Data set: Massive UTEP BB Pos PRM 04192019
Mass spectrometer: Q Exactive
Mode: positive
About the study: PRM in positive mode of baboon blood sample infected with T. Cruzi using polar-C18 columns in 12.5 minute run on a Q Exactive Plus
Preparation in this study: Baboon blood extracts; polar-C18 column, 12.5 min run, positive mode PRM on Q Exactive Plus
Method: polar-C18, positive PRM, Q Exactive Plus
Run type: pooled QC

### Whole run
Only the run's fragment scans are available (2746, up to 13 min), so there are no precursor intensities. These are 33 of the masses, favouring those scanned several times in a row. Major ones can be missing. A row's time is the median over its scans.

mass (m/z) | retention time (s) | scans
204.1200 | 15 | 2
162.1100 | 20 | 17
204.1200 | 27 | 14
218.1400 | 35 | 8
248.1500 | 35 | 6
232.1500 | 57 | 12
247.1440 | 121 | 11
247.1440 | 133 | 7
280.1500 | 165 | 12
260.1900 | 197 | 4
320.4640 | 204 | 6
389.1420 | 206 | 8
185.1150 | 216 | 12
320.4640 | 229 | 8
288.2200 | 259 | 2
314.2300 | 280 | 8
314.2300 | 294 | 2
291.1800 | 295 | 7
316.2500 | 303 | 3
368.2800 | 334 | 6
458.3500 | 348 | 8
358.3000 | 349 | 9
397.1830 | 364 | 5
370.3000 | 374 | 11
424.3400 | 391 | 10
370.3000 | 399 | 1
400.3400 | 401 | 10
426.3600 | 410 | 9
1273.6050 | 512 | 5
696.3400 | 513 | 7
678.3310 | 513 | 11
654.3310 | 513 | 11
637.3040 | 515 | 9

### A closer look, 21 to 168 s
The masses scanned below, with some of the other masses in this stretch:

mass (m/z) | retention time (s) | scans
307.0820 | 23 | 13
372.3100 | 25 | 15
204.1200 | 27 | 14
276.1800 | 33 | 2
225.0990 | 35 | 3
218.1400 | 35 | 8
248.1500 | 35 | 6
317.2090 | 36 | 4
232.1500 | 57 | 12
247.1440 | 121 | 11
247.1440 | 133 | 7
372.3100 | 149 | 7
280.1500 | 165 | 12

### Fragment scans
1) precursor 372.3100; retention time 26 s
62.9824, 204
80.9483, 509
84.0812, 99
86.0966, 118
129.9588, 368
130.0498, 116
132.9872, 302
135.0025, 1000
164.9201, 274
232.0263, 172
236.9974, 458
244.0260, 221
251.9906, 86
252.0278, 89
Tentative composition C21H42NO4+. This scan alone may not settle the call. Much of the strong signal is not assigned to this ion.

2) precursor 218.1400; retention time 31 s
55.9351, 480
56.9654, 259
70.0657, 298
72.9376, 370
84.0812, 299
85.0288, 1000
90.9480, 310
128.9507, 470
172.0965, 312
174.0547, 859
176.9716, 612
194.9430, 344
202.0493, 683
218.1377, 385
The ion is C10H20NO4+. This scan alone may not settle the call. Much of the strong signal is not assigned to this ion.

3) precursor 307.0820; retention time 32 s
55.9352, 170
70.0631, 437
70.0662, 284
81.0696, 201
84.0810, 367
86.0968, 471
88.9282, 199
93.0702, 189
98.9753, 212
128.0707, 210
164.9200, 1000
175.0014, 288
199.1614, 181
Small ions: 93.0702 C7H9+, 86.0968 C5H12N+, 84.0810 C5H10N+, 70.0662 C4H8N+. No confident formula. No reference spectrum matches.

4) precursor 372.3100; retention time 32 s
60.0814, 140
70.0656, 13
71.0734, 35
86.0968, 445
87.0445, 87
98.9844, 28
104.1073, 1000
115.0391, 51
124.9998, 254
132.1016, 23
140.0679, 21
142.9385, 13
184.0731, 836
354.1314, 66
Small ions: 115.0391 C5H7O3+, 104.1073 C5H14NO+, 87.0445 C4H7O2+, 86.0968 C5H12N+, 60.0814 C3H10N+. No confident formula. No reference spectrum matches.

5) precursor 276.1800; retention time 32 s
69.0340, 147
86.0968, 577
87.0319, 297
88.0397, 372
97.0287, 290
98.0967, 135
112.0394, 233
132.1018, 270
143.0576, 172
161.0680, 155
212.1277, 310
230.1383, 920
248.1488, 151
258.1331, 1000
Likely inorganic or metal-containing ion. This scan alone may not settle the call.

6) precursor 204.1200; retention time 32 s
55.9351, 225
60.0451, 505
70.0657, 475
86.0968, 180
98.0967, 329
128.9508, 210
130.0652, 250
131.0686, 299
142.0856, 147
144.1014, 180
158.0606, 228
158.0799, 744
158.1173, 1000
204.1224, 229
Likely inorganic or metal-containing ion. This scan alone may not settle the call.

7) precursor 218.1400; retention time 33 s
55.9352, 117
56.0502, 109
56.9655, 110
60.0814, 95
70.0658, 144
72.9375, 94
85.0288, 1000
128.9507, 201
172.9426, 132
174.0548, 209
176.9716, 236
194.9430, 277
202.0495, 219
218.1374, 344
Tentative composition C10H20NO4+.

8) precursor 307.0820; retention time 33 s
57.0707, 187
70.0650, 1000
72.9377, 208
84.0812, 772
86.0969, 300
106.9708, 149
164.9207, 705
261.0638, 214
Small ions: 86.0969 C5H12N+, 84.0812 C5H10N+, 70.0650 C4H8N+, 57.0707 C4H9+. No confident formula. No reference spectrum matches.

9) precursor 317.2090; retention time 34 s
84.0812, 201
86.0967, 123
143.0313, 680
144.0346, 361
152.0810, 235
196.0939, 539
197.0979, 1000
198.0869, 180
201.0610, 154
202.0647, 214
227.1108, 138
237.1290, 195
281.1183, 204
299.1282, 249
Tentative composition C15H29N2O5+. This scan alone may not settle the call.

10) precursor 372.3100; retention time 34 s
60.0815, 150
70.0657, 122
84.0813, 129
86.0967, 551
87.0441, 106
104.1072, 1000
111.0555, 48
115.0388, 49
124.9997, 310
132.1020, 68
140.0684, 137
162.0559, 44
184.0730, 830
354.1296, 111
Small ions: 104.1072 C5H14NO+, 87.0441 C4H7O2+, 86.0967 C5H12N+, 84.0813 C5H10N+, 70.0657 C4H8N+, 60.0815 C3H10N+. No confident formula. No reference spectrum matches.

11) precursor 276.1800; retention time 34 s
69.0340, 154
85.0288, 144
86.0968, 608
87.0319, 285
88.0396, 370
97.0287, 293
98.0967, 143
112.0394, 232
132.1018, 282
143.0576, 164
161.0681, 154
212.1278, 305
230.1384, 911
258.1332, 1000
Likely inorganic or metal-containing ion. This scan alone may not settle the call.

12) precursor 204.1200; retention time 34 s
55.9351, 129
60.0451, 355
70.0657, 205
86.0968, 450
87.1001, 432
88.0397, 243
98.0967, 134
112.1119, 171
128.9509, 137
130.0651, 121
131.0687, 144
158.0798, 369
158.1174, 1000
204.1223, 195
Likely inorganic or metal-containing ion. This scan alone may not settle the call.

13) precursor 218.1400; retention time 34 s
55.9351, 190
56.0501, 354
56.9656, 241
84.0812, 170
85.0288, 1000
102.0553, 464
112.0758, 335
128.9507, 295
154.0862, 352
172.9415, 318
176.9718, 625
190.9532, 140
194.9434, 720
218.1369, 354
The ion is C10H20NO4+. This scan alone may not settle the call.

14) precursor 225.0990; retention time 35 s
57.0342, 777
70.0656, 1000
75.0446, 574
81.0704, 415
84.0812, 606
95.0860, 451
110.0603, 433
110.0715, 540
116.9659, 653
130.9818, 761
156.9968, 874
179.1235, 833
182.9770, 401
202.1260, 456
Likely inorganic or metal-containing ion. This scan alone may not settle the call.

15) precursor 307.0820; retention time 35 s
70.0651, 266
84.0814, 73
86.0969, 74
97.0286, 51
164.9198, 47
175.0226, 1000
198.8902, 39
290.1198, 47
Small ions: 86.0969 C5H12N+, 84.0814 C5H10N+, 70.0651 C4H8N+. No confident formula. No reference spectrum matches.

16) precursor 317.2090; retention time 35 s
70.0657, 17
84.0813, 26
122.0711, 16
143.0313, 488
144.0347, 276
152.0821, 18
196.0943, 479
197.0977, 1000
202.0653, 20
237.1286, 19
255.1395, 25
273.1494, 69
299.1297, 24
Tentative composition C15H29N2O5+. This scan alone may not settle the call. Much of the strong signal is not assigned to this ion.

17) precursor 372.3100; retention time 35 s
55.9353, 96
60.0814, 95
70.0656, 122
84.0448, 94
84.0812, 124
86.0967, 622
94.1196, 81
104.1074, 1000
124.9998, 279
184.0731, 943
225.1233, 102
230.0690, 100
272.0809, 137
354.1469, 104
Small ions: 104.1074 C5H14NO+, 86.0967 C5H12N+, 84.0812 C5H10N+, 84.0448 C4H6NO+, 70.0656 C4H8N+, 60.0814 C3H10N+. No confident formula. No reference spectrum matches.

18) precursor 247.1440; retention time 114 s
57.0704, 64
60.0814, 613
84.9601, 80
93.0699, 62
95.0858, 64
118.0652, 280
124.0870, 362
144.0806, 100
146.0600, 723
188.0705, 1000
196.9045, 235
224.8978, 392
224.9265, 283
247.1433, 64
[M+H]+ of C14H18N2O2. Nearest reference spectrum Hypaphorine, C[N+](C)(C)C(Cc1c[nH]c2ccccc12)C(=O)[O-]; the fit is partial, so an isomer is as likely.
Assigned peaks: 60.0814 = C3H10N+; 118.0652 = C8H8N+; 144.0806 = C10H10N+; 146.0600 = C9H8NO+; 188.0705 = C11H10NO2+ (loss of C3H9N); 247.1433 = precursor

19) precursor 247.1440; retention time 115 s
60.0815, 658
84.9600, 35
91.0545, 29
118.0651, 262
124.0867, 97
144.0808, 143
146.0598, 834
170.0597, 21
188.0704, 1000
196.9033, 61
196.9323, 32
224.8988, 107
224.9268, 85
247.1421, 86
Putatively Hypaphorine (C14H18N2O2, [M+H]+): c1[nH]c2ccccc2c1CC(C(=O)[O-])[N+](C)(C)C.
Assigned peaks: 60.0815 = C3H10N+ protonated trimethylamine; 118.0651 = C8H8N+ (piece *c1c[nH]c2ccccc12); 144.0808 = C10H10N+; 146.0598 = C9H8NO+; 170.0597 = C11H8NO+; 188.0704 = C11H10NO2+ (loss of C3H9N); 247.1421 = precursor

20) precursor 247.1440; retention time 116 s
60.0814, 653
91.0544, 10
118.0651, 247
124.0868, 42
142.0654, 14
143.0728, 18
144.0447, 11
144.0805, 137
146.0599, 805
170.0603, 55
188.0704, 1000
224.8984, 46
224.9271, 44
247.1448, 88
C14H18N2O2, seen as [M+H]+. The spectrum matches Hypaphorine, C[N+](C)(C)C(Cc1c[nH]c2ccccc12)C(=O)[O-] (MSI level 2). Belongs to Organic acids and derivatives > Carboxylic acids and derivatives.
Assigned peaks: 60.0814 = C3H10N+ protonated trimethylamine; 118.0651 = C8H8N+ (piece *c1c[nH]c2ccccc12); 144.0805 = C10H10N+; 146.0599 = C9H8NO+; 170.0603 = C11H8NO+; 188.0704 = C11H10NO2+ (loss of C3H9N); 247.1448 = precursor

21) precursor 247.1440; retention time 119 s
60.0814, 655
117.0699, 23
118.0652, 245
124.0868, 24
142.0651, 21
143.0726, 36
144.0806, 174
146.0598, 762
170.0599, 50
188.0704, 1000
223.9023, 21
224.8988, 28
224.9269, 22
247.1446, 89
Neutral formula C14H18N2O2 ([M+H]+); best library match Hypaphorine, SMILES C(=O)([O-])C(Cc1c[nH]c2ccccc12)[N+](C)(C)C.
Assigned peaks: 60.0814 = C3H10N+ protonated trimethylamine; 117.0699 = C9H9+; 118.0652 = C8H8N+ (piece *c1c[nH]c2ccccc12); 142.0651 = C10H8N+; 144.0806 = C10H10N+; 146.0598 = C9H8NO+; 170.0599 = C11H8NO+; 188.0704 = C11H10NO2+ (loss of C3H9N); 247.1446 = precursor

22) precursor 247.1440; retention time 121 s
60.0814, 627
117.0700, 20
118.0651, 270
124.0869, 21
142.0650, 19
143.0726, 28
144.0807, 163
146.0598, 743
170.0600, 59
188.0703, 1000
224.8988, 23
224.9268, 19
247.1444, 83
Hypaphorine, C14H18N2O2, [M+H]+, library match (level 2). SMILES C[N+](C)(C)C(Cc1c[nH]c2ccccc12)C(=O)[O-].
Assigned peaks: 60.0814 = C3H10N+ protonated trimethylamine; 117.0700 = C9H9+; 118.0651 = C8H8N+ (piece *c1c[nH]c2ccccc12); 142.0650 = C10H8N+; 144.0807 = C10H10N+; 146.0598 = C9H8NO+; 170.0600 = C11H8NO+; 188.0703 = C11H10NO2+ (loss of C3H9N); 247.1444 = precursor

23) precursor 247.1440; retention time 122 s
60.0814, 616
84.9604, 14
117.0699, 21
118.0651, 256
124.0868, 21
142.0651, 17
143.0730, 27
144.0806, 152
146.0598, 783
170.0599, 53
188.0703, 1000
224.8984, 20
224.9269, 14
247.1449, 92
Putatively Hypaphorine (C14H18N2O2, [M+H]+): C[N+](C)(C)C(Cc1c[nH]c2ccccc12)C(=O)[O-].
Assigned peaks: 60.0814 = C3H10N+ protonated trimethylamine; 117.0699 = C9H9+; 118.0651 = C8H8N+ (piece *c1c[nH]c2ccccc12); 142.0651 = C10H8N+; 144.0806 = C10H10N+; 146.0598 = C9H8NO+; 170.0599 = C11H8NO+; 188.0703 = C11H10NO2+ (loss of C3H9N); 247.1449 = precursor

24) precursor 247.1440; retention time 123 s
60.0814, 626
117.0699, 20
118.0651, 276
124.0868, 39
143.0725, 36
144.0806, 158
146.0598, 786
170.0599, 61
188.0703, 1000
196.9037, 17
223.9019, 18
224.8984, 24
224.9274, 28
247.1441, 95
[M+H]+, C14H18N2O2, C[N+](C)(C)C(Cc1c[nH]c2ccccc12)C(=O)[O-], Hypaphorine [level 2].
Assigned peaks: 60.0814 = C3H10N+ protonated trimethylamine; 118.0651 = C8H8N+ (piece *c1c[nH]c2ccccc12); 144.0806 = C10H10N+; 146.0598 = C9H8NO+; 170.0599 = C11H8NO+; 188.0703 = C11H10NO2+ (loss of C3H9N); 247.1441 = precursor

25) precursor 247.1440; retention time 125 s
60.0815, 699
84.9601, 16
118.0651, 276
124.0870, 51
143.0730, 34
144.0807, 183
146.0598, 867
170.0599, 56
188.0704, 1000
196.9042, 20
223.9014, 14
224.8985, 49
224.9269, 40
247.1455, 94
Putatively Hypaphorine (C14H18N2O2, [M+H]+): c1(CC(C(=O)[O-])[N+](C)(C)C)c[nH]c2ccccc12. Compound class: Organic acids and derivatives > Carboxylic acids and derivatives.
Assigned peaks: 60.0815 = C3H10N+ protonated trimethylamine; 118.0651 = C8H8N+ (piece *c1c[nH]c2ccccc12); 144.0807 = C10H10N+; 146.0598 = C9H8NO+; 170.0599 = C11H8NO+; 188.0704 = C11H10NO2+ (loss of C3H9N); 247.1455 = precursor

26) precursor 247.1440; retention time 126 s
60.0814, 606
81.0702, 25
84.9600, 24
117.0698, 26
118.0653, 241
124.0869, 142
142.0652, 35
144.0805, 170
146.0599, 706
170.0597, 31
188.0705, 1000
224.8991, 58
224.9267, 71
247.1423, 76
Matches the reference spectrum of Hypaphorine. Formula C14H18N2O2, ion [M+H]+, structure C[N+](C)(C)C(Cc1c[nH]c2ccccc12)C(=O)[O-]. (Organic acids and derivatives > Carboxylic acids and derivatives).
Assigned peaks: 60.0814 = C3H10N+ protonated trimethylamine; 118.0653 = C8H8N+ (piece *c1c[nH]c2ccccc12); 144.0805 = C10H10N+; 146.0599 = C9H8NO+; 170.0597 = C11H8NO+; 188.0705 = C11H10NO2+ (loss of C3H9N); 247.1423 = precursor

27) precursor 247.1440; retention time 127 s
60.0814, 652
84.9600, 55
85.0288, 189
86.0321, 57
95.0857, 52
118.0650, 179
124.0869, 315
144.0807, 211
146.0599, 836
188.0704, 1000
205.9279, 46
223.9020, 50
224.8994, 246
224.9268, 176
Level 3: C14H18N2O2 | [M+H]+ | Hypaphorine or isomer | c12ccccc1c(CC(C(=O)[O-])[N+](C)(C)C)c[nH]2.
Assigned peaks: 60.0814 = C3H10N+; 118.0650 = C8H8N+; 144.0807 = C10H10N+; 146.0599 = C9H8NO+; 188.0704 = C11H10NO2+ (loss of C3H9N)

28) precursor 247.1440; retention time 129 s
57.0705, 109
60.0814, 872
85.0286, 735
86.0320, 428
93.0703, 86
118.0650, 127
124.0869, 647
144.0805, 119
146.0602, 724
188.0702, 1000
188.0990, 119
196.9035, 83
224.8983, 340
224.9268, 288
Level 3: C14H18N2O2 | [M+H]+ | Hypaphorine or isomer | C[N+](C)(C)C(Cc1c[nH]c2ccccc12)C(=O)[O-]. Belongs to Organic acids and derivatives / Carboxylic acids and derivatives.
Assigned peaks: 60.0814 = C3H10N+; 118.0650 = C8H8N+; 144.0805 = C10H10N+; 146.0602 = C9H8NO+; 188.0702 = C11H10NO2+ (loss of C3H9N)

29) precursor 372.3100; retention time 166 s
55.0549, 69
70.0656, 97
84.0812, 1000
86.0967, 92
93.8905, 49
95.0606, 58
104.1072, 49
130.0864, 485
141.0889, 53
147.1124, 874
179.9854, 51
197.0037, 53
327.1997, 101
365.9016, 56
The ion is C21H42NO4+. Class: Carboxylic acids and derivatives.
Assigned peaks: 55.0549 = C4H7+; 70.0656 = C4H8N+; 84.0812 = C5H10N+; 86.0967 = C5H12N+; 104.1072 = C5H14NO+; 130.0864 = C6H12NO2+

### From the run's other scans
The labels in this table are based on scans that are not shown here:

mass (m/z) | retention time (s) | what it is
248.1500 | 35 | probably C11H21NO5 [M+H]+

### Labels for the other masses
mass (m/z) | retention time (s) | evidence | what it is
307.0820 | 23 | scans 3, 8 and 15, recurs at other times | unassigned (perhaps background, or a peak's tail)
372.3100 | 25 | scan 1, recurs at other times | tentatively C21H42NO4+ (the spectrum may be mixed) (perhaps background, or a peak's tail)
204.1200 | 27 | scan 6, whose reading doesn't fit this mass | unassigned
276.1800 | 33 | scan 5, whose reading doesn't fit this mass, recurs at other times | unassigned (perhaps background, or a peak's tail)
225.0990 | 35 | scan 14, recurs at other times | probably an inorganic or metal-containing ion (perhaps background, or a peak's tail)
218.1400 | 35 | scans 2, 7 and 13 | probably C10H20NO4+ (the spectrum may be mixed)
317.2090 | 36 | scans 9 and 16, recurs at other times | tentatively C15H29N2O5+ (perhaps background, or a peak's tail)
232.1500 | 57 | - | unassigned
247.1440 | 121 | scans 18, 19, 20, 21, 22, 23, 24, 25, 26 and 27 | putatively Hypaphorine, C14H18N2O2 [M+H]+
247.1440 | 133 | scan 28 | tentatively Hypaphorine or an isomer, C14H18N2O2 [M+H]+
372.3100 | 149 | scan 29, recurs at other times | C21H42NO4+ (perhaps background, or a peak's tail)
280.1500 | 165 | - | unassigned